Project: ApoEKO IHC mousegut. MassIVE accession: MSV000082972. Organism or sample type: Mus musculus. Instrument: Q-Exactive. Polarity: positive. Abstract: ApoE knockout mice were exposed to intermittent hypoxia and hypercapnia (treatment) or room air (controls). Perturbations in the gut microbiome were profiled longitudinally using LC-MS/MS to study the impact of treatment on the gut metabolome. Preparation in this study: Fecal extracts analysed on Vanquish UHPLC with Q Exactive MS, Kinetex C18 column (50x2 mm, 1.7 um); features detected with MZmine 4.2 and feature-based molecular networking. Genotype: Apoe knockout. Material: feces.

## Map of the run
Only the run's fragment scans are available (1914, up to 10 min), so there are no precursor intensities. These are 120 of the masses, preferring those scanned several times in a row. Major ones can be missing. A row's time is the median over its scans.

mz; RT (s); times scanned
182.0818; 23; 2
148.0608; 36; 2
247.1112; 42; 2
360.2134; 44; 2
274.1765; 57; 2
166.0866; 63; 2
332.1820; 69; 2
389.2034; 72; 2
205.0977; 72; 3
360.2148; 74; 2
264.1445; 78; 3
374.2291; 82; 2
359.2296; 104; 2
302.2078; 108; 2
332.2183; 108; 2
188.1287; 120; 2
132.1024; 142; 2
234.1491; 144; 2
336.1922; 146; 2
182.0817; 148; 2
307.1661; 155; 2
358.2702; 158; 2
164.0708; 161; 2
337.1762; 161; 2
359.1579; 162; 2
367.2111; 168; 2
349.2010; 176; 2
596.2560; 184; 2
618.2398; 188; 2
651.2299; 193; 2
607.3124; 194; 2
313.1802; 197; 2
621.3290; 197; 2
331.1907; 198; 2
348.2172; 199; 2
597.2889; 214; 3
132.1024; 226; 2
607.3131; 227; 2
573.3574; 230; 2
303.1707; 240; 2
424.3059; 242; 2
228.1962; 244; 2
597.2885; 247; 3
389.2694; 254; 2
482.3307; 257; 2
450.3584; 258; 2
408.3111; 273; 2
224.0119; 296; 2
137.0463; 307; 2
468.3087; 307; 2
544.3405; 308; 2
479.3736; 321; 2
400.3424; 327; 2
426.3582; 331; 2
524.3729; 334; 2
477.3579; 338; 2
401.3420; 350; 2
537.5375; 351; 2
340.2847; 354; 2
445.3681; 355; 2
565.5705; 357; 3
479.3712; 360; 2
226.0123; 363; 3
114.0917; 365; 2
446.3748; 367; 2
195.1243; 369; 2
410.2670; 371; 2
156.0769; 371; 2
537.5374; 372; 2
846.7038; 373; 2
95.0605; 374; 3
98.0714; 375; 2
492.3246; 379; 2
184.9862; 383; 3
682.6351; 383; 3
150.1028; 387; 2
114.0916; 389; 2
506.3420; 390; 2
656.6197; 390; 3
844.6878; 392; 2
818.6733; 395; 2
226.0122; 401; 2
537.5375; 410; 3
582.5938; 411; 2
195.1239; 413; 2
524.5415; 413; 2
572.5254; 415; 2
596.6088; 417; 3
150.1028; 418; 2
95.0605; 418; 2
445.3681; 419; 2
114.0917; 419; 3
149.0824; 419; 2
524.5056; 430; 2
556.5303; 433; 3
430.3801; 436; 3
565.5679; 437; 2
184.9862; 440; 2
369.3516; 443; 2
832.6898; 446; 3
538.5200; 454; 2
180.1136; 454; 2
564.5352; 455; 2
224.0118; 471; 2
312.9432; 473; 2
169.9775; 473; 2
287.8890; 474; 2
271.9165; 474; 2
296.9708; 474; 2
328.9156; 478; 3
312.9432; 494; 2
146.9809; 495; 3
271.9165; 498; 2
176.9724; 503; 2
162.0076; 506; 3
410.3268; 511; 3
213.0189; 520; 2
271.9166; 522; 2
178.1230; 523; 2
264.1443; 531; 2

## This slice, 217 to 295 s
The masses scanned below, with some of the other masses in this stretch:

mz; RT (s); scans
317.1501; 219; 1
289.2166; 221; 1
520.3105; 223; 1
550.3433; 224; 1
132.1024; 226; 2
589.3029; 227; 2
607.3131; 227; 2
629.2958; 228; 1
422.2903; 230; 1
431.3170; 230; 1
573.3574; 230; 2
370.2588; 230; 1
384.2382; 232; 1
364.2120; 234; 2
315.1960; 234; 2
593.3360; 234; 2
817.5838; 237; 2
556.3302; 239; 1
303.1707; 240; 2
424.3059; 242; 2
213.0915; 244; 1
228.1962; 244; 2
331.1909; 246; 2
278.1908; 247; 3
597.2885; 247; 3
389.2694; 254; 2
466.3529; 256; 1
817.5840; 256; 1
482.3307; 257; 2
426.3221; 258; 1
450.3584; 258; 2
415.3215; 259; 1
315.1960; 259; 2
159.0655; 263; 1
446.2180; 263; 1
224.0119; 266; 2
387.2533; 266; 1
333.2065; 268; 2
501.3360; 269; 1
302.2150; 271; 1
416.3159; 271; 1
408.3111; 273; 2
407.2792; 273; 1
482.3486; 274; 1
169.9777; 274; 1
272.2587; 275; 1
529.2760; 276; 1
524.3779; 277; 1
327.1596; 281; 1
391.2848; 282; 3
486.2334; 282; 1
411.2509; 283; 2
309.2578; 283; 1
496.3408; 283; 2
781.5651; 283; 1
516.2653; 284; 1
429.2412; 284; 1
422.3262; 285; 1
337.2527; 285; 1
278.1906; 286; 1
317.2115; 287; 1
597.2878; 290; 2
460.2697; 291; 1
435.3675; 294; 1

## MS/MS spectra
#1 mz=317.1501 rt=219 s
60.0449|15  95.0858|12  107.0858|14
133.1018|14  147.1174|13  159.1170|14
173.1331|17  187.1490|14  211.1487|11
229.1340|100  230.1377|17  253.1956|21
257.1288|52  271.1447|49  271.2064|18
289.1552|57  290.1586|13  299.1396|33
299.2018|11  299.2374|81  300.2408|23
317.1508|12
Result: Likely formula C17H20N2O4 ([M+H]+, ion C17H21N2O4+). Estimated probability 0.74.
Fragment ions: 317.1508 C17H21N2O4+ precursor | 299.1396 C17H19N2O3+ loss of H2O | 289.1552 C16H21N2O3+ loss of CO | 271.1447 C16H19N2O2+ loss of CH2O2 | 257.1288 C15H17N2O2+ loss of C2H4O2 | 229.1340 C14H17N2O+ loss of C3H4O3 | 211.1487 C16H19+ | 187.1490 C14H19+ | 173.1331 C13H17+ | 159.1170 C12H15+ | 147.1174 C11H15+ | 133.1018 C10H13+ | 107.0858 C8H11+ | 95.0858 C7H11+ | 60.0449 C2H6NO+

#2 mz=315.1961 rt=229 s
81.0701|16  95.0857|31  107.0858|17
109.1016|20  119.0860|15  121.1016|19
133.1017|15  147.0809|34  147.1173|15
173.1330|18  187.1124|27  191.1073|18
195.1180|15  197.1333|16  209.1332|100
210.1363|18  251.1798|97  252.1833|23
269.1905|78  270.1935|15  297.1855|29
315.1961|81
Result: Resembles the [M+H-H2O]+ spectrum of 7-hydroxy-1,4a-dimethyl-9-oxo-7-propan-2-yl-2,3,4,4b,5,6,10,10a-octahydrophenanthrene-1-carboxylic acid (CC(C)C1(O)C=C2C(=O)CC3C(C)(C(=O)O)CCCC3(C)C2CC1, m/z 317.2111); the precursor differs by -H2. 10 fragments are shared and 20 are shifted. That gives C20H27O3+. The scaffold is a hypothesis.
Fragment ions: 315.1961 C20H27O3+ precursor | 297.1855 C20H25O2+ loss of H2O | 269.1905 C19H25O+ loss of CH2O2 | 251.1798 C19H23+ loss of CH2O2 + H2O | 209.1332 C16H17+ | 197.1333 C15H17+ | 195.1180 C15H15+ | 187.1124 C13H15O+ | 173.1330 C13H17+ | 147.1173 C11H15+ | 147.0809 C10H11O+ | 133.1017 C10H13+ | 121.1016 C9H13+ | 119.0860 C9H11+ | 109.1016 C8H13+ | 107.0858 C8H11+ | 95.0857 C7H11+ | 81.0701 C6H9+

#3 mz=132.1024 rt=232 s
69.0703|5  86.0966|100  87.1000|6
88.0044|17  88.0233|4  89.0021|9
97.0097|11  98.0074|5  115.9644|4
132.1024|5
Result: Likely formula C6H13NO2 ([M+H]+, ion C6H14NO2+). Estimated probability 0.98. Class: Carboxylic acids and derivatives.
Fragment ions: 132.1024 C6H14NO2+ precursor | 86.0966 C5H12N+ loss of CH2O2 | 69.0703 C5H9+ loss of CH5NO2
Chance of each structure for C6H13NO2 [M+H]+: 0.13 Leucine, CC(C)CC(N)C(=O)O | 0.06 Isoleucine, CCC(C)C(N)C(=O)O | 0.04 Norleucine, CCCCC(N)C(=O)O | 0.77 something else

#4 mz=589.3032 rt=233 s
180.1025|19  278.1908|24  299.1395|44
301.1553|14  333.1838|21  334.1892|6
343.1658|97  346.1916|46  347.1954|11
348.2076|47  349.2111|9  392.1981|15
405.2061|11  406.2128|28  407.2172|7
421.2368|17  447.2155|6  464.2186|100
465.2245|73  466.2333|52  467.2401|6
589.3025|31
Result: Likely formula C33H40N4O6 ([M+H]+, ion C33H41N4O6+). Estimated probability 0.97. Class: Tetrapyrroles and derivatives.
Fragment ions: 589.3025 C33H41N4O6+ precursor | 466.2333 C26H32N3O5+ | 464.2186 C26H30N3O5+ | 406.2128 C24H28N3O3+ | 405.2061 C26H29O4+ | 392.1981 C23H26N3O3+ | 348.2076 C22H26N3O+ | 346.1916 C22H24N3O+ | 343.1658 C19H23N2O4+ | 333.1838 C21H23N3O+• | 301.1553 C17H21N2O3+ | 299.1395 C17H19N2O3+ | 278.1908 C20H24N+ | 180.1025 C10H14NO2+
Chance of each structure for C33H40N4O6 [M+H]+: 0.50 C=CC1=C(C)C(CC2=NC(=Cc3[nH]c(CC4NC(=O)C(C)=C4CC)c(C)c3CCC(=O)O)C(CCC(=O)O)=C2C)NC1=O | 0.50 something else

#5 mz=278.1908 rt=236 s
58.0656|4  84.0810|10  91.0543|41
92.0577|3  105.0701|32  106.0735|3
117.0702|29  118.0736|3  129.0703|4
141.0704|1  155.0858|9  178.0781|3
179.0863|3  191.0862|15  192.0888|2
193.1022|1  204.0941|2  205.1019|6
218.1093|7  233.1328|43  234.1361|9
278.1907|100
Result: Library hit: Amitriptyline; C20H23N; [M+H]+; C1Cc2ccccc2C(=CCCN(C)C)c2ccccc21. (Benzenoids / Dibenzocycloheptenes).
Fragment ions: 278.1907 C20H24N+ precursor | 233.1328 C18H17+ loss of C2H7N | 218.1093 C17H14+• | 205.1019 C16H13+ (piece *C=C1c2ccccc2CCc2ccccc21) | 193.1022 C15H13+ loss of C5H11N | 191.0862 C15H11+ loss of C5H13N | 179.0863 C14H11+ loss of C6H13N | 155.0858 C12H11+ | 141.0704 C11H9+ | 129.0703 C10H9+ | 117.0702 C9H9+ | 105.0701 C8H9+ | 91.0543 C7H7+ benzyl/tropylium | 84.0810 C5H10N+ | 58.0656 C3H8N+ dimethyliminium

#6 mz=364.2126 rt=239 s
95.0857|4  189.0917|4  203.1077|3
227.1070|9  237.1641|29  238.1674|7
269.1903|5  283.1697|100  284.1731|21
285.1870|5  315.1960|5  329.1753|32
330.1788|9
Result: Likely formula C20H26O5 ([M+NH4]+, ion C20H30NO5+). Estimated probability 0.97. Class: Prenol lipids.
Fragment ions: 329.1753 C20H25O4+ loss of H2O + NH3 | 283.1697 C19H23O2+ | 269.1903 C19H25O+ loss of CH5NO4 | 237.1641 C18H21+ | 189.0917 C12H13O2+
Chance of each structure for C20H26O5 [M+NH4]+: 0.08 CC(C(=O)O)c1ccc2c(c1)C(O)CC1C(C)(C(=O)O)CCCC21C (in silico) | 0.05 CC(CO)c1ccc2c(c1)C(=O)CC1C(C)(C(=O)O)CCC(O)C21C | 0.87 something else

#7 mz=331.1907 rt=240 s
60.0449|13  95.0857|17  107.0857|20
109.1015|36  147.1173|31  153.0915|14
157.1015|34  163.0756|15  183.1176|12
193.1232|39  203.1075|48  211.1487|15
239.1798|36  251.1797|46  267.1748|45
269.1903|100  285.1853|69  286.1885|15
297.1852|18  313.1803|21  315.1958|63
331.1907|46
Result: The ion is C20H27O4+. Estimated probability 1.00. Class: Prenol lipids.
Fragment ions: 331.1907 C20H27O4+ precursor | 313.1803 C20H25O3+ loss of H2O | 285.1853 C19H25O2+ loss of CH2O2 | 269.1903 C19H25O+ loss of CH2O3 | 267.1748 C19H23O+ loss of CH2O2 + H2O | 251.1797 C19H23+ loss of CH4O4 | 239.1798 C18H23+ loss of C2H4O4 | 211.1487 C16H19+ | 203.1075 C13H15O2+ | 193.1232 C12H17O2+ | 183.1176 C14H15+ | 163.0756 C10H11O2+ | 157.1015 C12H13+ | 153.0915 C9H13O2+ | 147.1173 C11H15+ | 109.1015 C8H13+ | 107.0857 C8H11+ | 95.0857 C7H11+

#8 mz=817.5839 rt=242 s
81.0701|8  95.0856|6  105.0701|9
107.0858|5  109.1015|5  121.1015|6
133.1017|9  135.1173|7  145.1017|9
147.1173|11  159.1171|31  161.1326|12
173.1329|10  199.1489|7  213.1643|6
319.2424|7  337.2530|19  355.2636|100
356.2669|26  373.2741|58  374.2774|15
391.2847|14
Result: The ion is C48H81O10+. Estimated probability 1.00. Class: Steroids and steroid derivatives.
Fragment ions: 391.2847 C24H39O4+ | 373.2741 C24H37O3+ | 355.2636 C24H35O2+ | 337.2530 C24H33O+ | 319.2424 C24H31+ | 213.1643 C16H21+ | 199.1489 C15H19+ | 173.1329 C13H17+ | 161.1326 C12H17+ | 159.1171 C12H15+ | 147.1173 C11H15+ | 145.1017 C11H13+ | 135.1173 C10H15+ | 133.1017 C10H13+ | 121.1015 C9H13+ | 109.1015 C8H13+ | 107.0858 C8H11+ | 105.0701 C8H9+ | 95.0856 C7H11+ | 81.0701 C6H9+

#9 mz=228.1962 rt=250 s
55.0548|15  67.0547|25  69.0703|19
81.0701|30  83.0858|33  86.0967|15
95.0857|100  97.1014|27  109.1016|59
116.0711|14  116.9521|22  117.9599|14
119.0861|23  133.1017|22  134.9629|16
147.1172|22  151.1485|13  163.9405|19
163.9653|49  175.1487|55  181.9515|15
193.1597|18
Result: The ion is C13H26NO2+. Estimated probability 0.99.
Fragment ions: 193.1597 C13H21O+ loss of H2O + NH3 | 175.1487 C13H19+ loss of 2 H2O + NH3 | 151.1485 C11H19+ loss of C2H7NO2 | 147.1172 C11H15+ | 133.1017 C10H13+ | 119.0861 C9H11+ | 116.0711 C5H10NO2+ | 109.1016 C8H13+ | 97.1014 C7H13+ | 95.0857 C7H11+ | 86.0967 C5H12N+ | 83.0858 C6H11+ | 81.0701 C6H9+ | 69.0703 C5H9+ | 67.0547 C5H7+ | 55.0548 C4H7+

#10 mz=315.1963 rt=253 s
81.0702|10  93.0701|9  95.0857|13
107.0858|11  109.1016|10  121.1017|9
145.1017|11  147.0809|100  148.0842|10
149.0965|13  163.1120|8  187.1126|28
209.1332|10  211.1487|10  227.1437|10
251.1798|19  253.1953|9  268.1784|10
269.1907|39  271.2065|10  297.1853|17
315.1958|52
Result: The ion is C20H27O3+. Estimated probability 1.00. Class: Prenol lipids.
Fragment ions: 315.1958 C20H27O3+ precursor | 297.1853 C20H25O2+ loss of H2O | 271.2065 C19H27O+ loss of CO2 | 269.1907 C19H25O+ loss of CH2O2 | 253.1953 C19H25+ loss of CH2O3 | 251.1798 C19H23+ loss of CH2O2 + H2O | 227.1437 C16H19O+ loss of C4H8O2 | 211.1487 C16H19+ | 209.1332 C16H17+ | 187.1126 C13H15O+ | 163.1120 C11H15O+ | 149.0965 C10H13O+ | 147.0809 C10H11O+ | 145.1017 C11H13+ | 121.1017 C9H13+ | 109.1016 C8H13+ | 107.0858 C8H11+ | 95.0857 C7H11+ | 93.0701 C7H9+ | 81.0702 C6H9+

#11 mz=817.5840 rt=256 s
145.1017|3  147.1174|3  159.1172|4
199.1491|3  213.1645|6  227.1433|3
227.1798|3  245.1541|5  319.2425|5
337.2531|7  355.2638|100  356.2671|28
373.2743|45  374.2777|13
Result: The ion is C48H81O10+. Estimated probability 1.00. Class: Steroids and steroid derivatives.
Fragment ions: 373.2743 C24H37O3+ | 355.2638 C24H35O2+ | 337.2531 C24H33O+ | 319.2425 C24H31+ | 245.1541 C16H21O2+ | 213.1645 C16H21+ | 159.1172 C12H15+

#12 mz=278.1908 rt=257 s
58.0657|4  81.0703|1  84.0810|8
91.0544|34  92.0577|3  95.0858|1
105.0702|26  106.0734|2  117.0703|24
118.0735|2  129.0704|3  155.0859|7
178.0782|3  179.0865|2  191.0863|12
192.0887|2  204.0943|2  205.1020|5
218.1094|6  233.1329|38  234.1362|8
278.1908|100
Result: Putatively Amitriptyline (C20H23N, [M+H]+): CN(C)CCC=C1c2ccccc2CCc2ccccc21. Belongs to Dibenzocycloheptenes.
Fragment ions: 278.1908 C20H24N+ precursor | 233.1329 C18H17+ loss of C2H7N | 218.1094 C17H14+• | 205.1020 C16H13+ (piece *C=C1c2ccccc2CCc2ccccc21) | 191.0863 C15H11+ loss of C5H13N | 179.0865 C14H11+ loss of C6H13N | 155.0859 C12H11+ | 129.0704 C10H9+ | 117.0703 C9H9+ | 105.0702 C8H9+ | 91.0544 C7H7+ benzyl/tropylium | 84.0810 C5H10N+ | 58.0657 C3H8N+ dimethyliminium

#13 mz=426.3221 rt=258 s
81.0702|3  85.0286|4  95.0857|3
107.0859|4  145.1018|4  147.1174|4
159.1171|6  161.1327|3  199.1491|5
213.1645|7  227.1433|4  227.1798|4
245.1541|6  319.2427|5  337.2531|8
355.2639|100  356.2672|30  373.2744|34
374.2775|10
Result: Putatively cholic acid (C24H40O5, [M+NH4]+): CC(CCC(=O)O)C1CCC2C3C(O)CC4CC(O)CCC4(C)C3CC(O)C12C. Compound class: Steroids and steroid derivatives.
Fragment ions: 373.2744 C24H37O3+ loss of 2 H2O + NH3 | 355.2639 C24H35O2+ | 337.2531 C24H33O+ | 227.1798 C17H23+ | 227.1433 C16H19O+ | 213.1645 C16H21+ | 199.1491 C15H19+ | 161.1327 C12H17+ | 159.1171 C12H15+ | 147.1174 C11H15+ | 145.1018 C11H13+ | 107.0859 C8H11+ | 95.0857 C7H11+ | 81.0702 C6H9+

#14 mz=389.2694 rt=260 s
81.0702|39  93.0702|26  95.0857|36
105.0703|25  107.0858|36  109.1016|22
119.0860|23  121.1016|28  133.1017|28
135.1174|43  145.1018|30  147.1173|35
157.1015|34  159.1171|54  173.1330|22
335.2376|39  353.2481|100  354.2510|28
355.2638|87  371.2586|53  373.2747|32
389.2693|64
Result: The ion is C24H37O4+. Estimated probability 1.00. Class: Steroids and steroid derivatives.
Fragment ions: 389.2693 C24H37O4+ precursor | 371.2586 C24H35O3+ loss of H2O | 353.2481 C24H33O2+ loss of 2 H2O | 335.2376 C24H31O+ loss of 3 H2O | 173.1330 C13H17+ | 159.1171 C12H15+ | 157.1015 C12H13+ | 147.1173 C11H15+ | 145.1018 C11H13+ | 135.1174 C10H15+ | 133.1017 C10H13+ | 121.1016 C9H13+ | 119.0860 C9H11+ | 109.1016 C8H13+ | 107.0858 C8H11+ | 105.0703 C8H9+ | 95.0857 C7H11+ | 93.0702 C7H9+ | 81.0702 C6H9+

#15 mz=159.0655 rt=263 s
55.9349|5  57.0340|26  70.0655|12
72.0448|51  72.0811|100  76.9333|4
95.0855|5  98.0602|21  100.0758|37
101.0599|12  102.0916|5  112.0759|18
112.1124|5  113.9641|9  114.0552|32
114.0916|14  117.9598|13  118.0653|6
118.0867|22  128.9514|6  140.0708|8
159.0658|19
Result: Fragments with one fitting formula: 114.0552 C5H8NO2+, 101.0599 C5H9O2+, 98.0602 C5H8NO+, 57.0340 C3H5O+. No confident formula. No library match.

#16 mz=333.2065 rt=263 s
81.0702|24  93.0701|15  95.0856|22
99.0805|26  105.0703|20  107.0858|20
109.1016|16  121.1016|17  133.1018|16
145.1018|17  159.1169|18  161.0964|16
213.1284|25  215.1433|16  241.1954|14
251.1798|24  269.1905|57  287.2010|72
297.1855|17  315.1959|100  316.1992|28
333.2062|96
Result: Likely formula C20H28O4 ([M+H]+, ion C20H29O4+). Estimated probability 0.93.
Fragment ions: 333.2062 C20H29O4+ precursor | 315.1959 C20H27O3+ loss of H2O | 297.1855 C20H25O2+ loss of 2 H2O | 287.2010 C19H27O2+ loss of CH2O2 | 269.1905 C19H25O+ loss of CH2O2 + H2O | 251.1798 C19H23+ | 241.1954 C18H25+ loss of C2H4O4 | 215.1433 C15H19O+ | 213.1284 C15H17O+ | 161.0964 C11H13O+ | 159.1169 C12H15+ | 145.1018 C11H13+ | 133.1018 C10H13+ | 121.1016 C9H13+ | 109.1016 C8H13+ | 107.0858 C8H11+ | 105.0703 C8H9+ | 99.0805 C6H11O+ | 95.0856 C7H11+ | 93.0701 C7H9+ | 81.0702 C6H9+

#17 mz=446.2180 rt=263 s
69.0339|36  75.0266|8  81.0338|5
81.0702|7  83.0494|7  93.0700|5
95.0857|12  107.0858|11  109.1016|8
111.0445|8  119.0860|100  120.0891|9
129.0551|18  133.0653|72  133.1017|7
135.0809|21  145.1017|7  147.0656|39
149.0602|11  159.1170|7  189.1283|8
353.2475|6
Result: Tentative formulas, best first: C24H32NO7+, score 0.81. Assuming C24H32NO7+: peaks explained: 189.1283 C13H17O+, 159.1170 C12H15+, 149.0602 C9H9O2+, 147.0656 C6H11O4+, 145.1017 C11H13+, 135.0809 C9H11O+, 133.1017 C10H13+, 133.0653 C9H9O+, 129.0551 C6H9O3+, 119.0860 C9H11+, 111.0445 C6H7O2+, 109.1016 C8H13+, 107.0858 C8H11+, 95.0857 C7H11+, 93.0700 C7H9+, 83.0494 C5H7O+, 81.0702 C6H9+, 81.0338 C5H5O+, 69.0339 C4H5O+. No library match.

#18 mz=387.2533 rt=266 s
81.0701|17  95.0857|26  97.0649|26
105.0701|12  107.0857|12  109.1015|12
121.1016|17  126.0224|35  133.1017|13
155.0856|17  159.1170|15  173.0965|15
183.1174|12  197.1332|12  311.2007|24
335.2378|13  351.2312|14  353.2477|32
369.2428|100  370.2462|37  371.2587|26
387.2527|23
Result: Likely formula C24H34O4 ([M+H]+, ion C24H35O4+). Estimated probability 0.82. Class: Steroids and steroid derivatives.
Fragment ions: 387.2527 C24H35O4+ precursor | 369.2428 C24H33O3+ loss of H2O | 311.2007 C21H27O2+ loss of C3H8O2 | 197.1332 C15H17+ | 183.1174 C14H15+ | 173.0965 C12H13O+ | 159.1170 C12H15+ | 155.0856 C12H11+ | 133.1017 C10H13+ | 121.1016 C9H13+ | 109.1015 C8H13+ | 107.0857 C8H11+ | 105.0701 C8H9+ | 97.0649 C6H9O+ | 95.0857 C7H11+ | 81.0701 C6H9+

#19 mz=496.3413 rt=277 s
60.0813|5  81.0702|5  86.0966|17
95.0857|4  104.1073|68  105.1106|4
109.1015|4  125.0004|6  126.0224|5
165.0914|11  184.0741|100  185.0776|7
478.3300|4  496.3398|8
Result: Level 3: LPC 16:0 | C24H50NO7P | [M+H]+.
Fragment ions: 496.3398 C24H51NO7P+ precursor | 478.3300 C24H49NO6P+ loss of H2O | 184.0741 C5H15NO4P+ | 165.0914 C10H13O2+ | 125.0004 C2H6O4P+ | 109.1015 C8H13+ | 104.1073 C5H14NO+ | 95.0857 C7H11+ | 86.0966 C5H12N+ | 81.0702 C6H9+ | 60.0813 C3H10N+

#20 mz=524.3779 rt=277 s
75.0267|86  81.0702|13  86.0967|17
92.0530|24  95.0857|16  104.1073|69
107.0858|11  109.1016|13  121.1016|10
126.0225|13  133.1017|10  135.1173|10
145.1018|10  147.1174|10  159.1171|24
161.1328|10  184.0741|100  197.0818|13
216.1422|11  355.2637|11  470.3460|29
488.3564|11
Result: Precursor loses 2 H2O to 488.3564, 3 H2O to 470.3460. Tentative formulas, best first: C30H54NO4S+, score 0.76. The first would be C30H53NO4S as [M+H]+. Assuming C30H54NO4S+: fragment formulas: 488.3564 C30H50NO2S+, 470.3460 C30H48NOS+, 216.1422 C11H22NOS+, 197.0818 C10H13O4+, 161.1328 C12H17+, 159.1171 C12H15+, 147.1174 C11H15+, 145.1018 C11H13+, 135.1173 C10H15+, 133.1017 C10H13+, 126.0225 C2H8NO3S+, 121.1016 C9H13+, 109.1016 C8H13+, 107.0858 C8H11+, 104.1073 C5H14NO+, 95.0857 C7H11+, 92.0530 C3H10NS+, 86.0967 C5H12N+, 81.0702 C6H9+, 75.0267 C3H7S+. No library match. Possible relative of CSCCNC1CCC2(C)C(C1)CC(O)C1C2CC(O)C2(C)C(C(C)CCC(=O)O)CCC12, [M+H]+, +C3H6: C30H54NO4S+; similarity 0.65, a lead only.

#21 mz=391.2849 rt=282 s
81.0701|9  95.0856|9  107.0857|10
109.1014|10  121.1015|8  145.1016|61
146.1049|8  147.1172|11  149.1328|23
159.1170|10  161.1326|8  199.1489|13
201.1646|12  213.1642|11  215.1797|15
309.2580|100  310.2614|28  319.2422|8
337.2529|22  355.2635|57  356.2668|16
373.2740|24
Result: Neutral formula C24H38O4 ([M+H]+); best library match 12-Ketolithocholic acid, SMILES CC(CCC(=O)O)C1CCC2C3CCC4CC(O)CCC4(C)C3CC(=O)C12C. Belongs to Lipids and lipid-like molecules / Steroids and steroid derivatives.
Fragment ions: 373.2740 C24H37O3+ loss of H2O | 355.2635 C24H35O2+ loss of 2 H2O | 337.2529 C24H33O+ loss of 3 H2O | 319.2422 C24H31+ | 309.2580 C23H33+ | 215.1797 C16H23+ | 213.1642 C16H21+ | 201.1646 C15H21+ | 199.1489 C15H19+ | 161.1326 C12H17+ | 159.1170 C12H15+ | 149.1328 C11H17+ | 147.1172 C11H15+ | 145.1016 C11H13+ | 121.1015 C9H13+ | 109.1014 C8H13+ | 107.0857 C8H11+ | 95.0856 C7H11+ | 81.0701 C6H9+

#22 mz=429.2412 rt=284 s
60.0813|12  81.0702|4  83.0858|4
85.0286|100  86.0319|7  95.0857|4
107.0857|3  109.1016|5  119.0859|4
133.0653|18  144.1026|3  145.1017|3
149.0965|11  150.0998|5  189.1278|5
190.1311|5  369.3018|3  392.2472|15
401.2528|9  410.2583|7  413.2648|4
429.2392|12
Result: Fragments with one fitting formula: 149.0965 C10H13O+, 85.0286 C4H5O2+, 60.0813 C3H10N+. Often a marker: 85.0286 (the acylcarnitine marker); isomers are possible. No confident formula. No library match.

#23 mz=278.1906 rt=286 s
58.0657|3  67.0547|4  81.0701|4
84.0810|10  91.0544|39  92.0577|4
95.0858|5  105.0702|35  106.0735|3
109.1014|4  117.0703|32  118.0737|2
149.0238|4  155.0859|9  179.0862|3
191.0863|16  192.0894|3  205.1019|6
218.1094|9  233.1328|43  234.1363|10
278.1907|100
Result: Amitriptyline, C20H23N, [M+H]+, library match (level 2). SMILES CN(C)CCC=C1c2ccccc2CCc2ccccc21. Belongs to Dibenzocycloheptenes.
Fragment ions: 278.1907 C20H24N+ precursor | 233.1328 C18H17+ loss of C2H7N | 218.1094 C17H14+• | 205.1019 C16H13+ (piece *C=C1c2ccccc2CCc2ccccc21) | 191.0863 C15H11+ loss of C5H13N | 179.0862 C14H11+ loss of C6H13N | 155.0859 C12H11+ | 117.0703 C9H9+ | 105.0702 C8H9+ | 91.0544 C7H7+ benzyl/tropylium | 84.0810 C5H10N+ | 58.0657 C3H8N+ dimethyliminium

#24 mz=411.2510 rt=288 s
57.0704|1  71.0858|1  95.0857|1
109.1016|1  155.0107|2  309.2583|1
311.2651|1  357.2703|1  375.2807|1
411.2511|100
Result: Likely formula C24H36O4 ([M+Na]+, ion C24H36NaO4+). Estimated probability 0.92. Class: Steroids and steroid derivatives. Another ion of the same compound would help confirm this.
Fragment ions: 411.2511 C24H36NaO4+ precursor | 309.2583 C23H33+ | 109.1016 C8H13+ | 95.0857 C7H11+ | 71.0858 C5H11+ | 57.0704 C4H9+

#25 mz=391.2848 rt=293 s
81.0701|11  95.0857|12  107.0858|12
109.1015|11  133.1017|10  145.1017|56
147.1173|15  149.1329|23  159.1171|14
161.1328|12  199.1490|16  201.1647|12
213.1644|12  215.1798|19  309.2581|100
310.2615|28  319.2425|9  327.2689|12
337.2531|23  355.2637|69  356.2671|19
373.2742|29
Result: C24H38O4, seen as [M+H]+. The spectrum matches 12-Ketolithocholic acid, CC(CCC(=O)O)C1CCC2C3CCC4CC(O)CCC4(C)C3CC(=O)C12C (MSI level 2). (Steroids and steroid derivatives).
Fragment ions: 373.2742 C24H37O3+ loss of H2O | 355.2637 C24H35O2+ loss of 2 H2O | 337.2531 C24H33O+ loss of 3 H2O | 327.2689 C23H35O+ loss of CH2O2 + H2O | 319.2425 C24H31+ | 309.2581 C23H33+ | 215.1798 C16H23+ | 213.1644 C16H21+ | 201.1647 C15H21+ | 199.1490 C15H19+ | 161.1328 C12H17+ | 159.1171 C12H15+ | 149.1329 C11H17+ | 147.1173 C11H15+ | 145.1017 C11H13+ | 133.1017 C10H13+ | 109.1015 C8H13+ | 107.0858 C8H11+ | 95.0857 C7H11+ | 81.0701 C6H9+

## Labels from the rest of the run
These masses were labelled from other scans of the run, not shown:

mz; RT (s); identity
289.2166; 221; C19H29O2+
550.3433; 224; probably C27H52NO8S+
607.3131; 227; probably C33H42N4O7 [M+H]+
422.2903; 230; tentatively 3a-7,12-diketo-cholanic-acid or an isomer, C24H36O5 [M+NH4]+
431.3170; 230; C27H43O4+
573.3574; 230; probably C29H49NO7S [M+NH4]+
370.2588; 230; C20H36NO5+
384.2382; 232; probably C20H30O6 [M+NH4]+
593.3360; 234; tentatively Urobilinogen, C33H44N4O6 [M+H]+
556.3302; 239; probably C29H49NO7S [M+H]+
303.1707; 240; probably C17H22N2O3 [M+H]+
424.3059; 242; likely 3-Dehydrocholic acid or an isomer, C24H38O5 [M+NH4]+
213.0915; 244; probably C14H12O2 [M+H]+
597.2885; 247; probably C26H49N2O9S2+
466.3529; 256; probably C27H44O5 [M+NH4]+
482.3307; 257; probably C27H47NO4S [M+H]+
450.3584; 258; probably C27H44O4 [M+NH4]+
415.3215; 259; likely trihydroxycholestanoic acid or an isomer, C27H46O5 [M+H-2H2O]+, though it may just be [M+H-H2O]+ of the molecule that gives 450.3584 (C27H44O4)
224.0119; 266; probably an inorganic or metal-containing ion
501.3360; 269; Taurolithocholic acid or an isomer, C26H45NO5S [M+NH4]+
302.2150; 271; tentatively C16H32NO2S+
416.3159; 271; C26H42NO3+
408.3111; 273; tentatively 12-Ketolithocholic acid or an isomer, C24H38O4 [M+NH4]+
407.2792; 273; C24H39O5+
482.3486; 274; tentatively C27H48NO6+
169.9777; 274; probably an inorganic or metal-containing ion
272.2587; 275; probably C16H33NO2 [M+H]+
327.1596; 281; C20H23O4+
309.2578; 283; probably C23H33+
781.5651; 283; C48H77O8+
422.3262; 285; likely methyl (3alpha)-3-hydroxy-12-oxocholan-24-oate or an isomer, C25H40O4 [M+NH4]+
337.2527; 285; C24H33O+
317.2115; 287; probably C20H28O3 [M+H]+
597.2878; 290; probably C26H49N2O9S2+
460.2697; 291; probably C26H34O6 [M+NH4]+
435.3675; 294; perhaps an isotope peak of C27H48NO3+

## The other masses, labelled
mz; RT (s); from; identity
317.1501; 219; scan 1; probably C17H20N2O4 [M+H]+
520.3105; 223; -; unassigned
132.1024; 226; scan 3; probably C6H13NO2 [M+H]+
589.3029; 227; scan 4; probably C33H40N4O6 [M+H]+
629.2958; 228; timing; probably [M+Na]+ of the molecule that gives 607.3131 (C33H42N4O7)
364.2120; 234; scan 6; probably C20H26O5 [M+NH4]+
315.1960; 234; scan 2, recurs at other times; C20H27O3+ (perhaps background, or a peak's tail)
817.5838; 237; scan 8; C48H81O10+
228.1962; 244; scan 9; C13H26NO2+
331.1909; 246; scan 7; C20H27O4+
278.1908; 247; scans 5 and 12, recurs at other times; putatively Amitriptyline, C20H23N [M+H]+ (perhaps background, or a peak's tail)
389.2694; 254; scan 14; C24H37O4+
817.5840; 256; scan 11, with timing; probably [2M+H]+ of the molecule that gives 426.3221 (putatively cholic acid)
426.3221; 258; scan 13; putatively cholic acid, C24H40O5 [M+NH4]+
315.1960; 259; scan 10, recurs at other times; C20H27O3+ (perhaps background, or a peak's tail)
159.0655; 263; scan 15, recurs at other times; unassigned (perhaps background, or a peak's tail)
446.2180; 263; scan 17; unassigned
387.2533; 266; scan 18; probably C24H34O4 [M+H]+
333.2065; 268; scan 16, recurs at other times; probably C20H28O4 [M+H]+ (perhaps background, or a peak's tail)
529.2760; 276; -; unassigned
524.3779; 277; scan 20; unassigned
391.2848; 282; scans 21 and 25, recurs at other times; putatively 12-Ketolithocholic acid, C24H38O4 [M+H]+ (perhaps background, or a peak's tail)
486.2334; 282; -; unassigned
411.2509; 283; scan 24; probably C24H36O4 [M+Na]+
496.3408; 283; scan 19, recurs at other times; LPC 16:0, C24H50NO7P [M+H]+ (perhaps background, or a peak's tail)
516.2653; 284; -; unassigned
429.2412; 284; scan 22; unassigned
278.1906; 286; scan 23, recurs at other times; putatively Amitriptyline, C20H23N [M+H]+ (perhaps background, or a peak's tail)

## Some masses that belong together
- At 227 s, 2 masses probably come from one molecule, C33H42N4O7: 607.3131 [M+H]+ and 629.2958 [M+Na]+.
- At 258 s, 2 masses probably come from one molecule, putatively cholic acid (C24H40O5): 426.3221 [M+NH4]+ and 817.5840 [2M+H]+.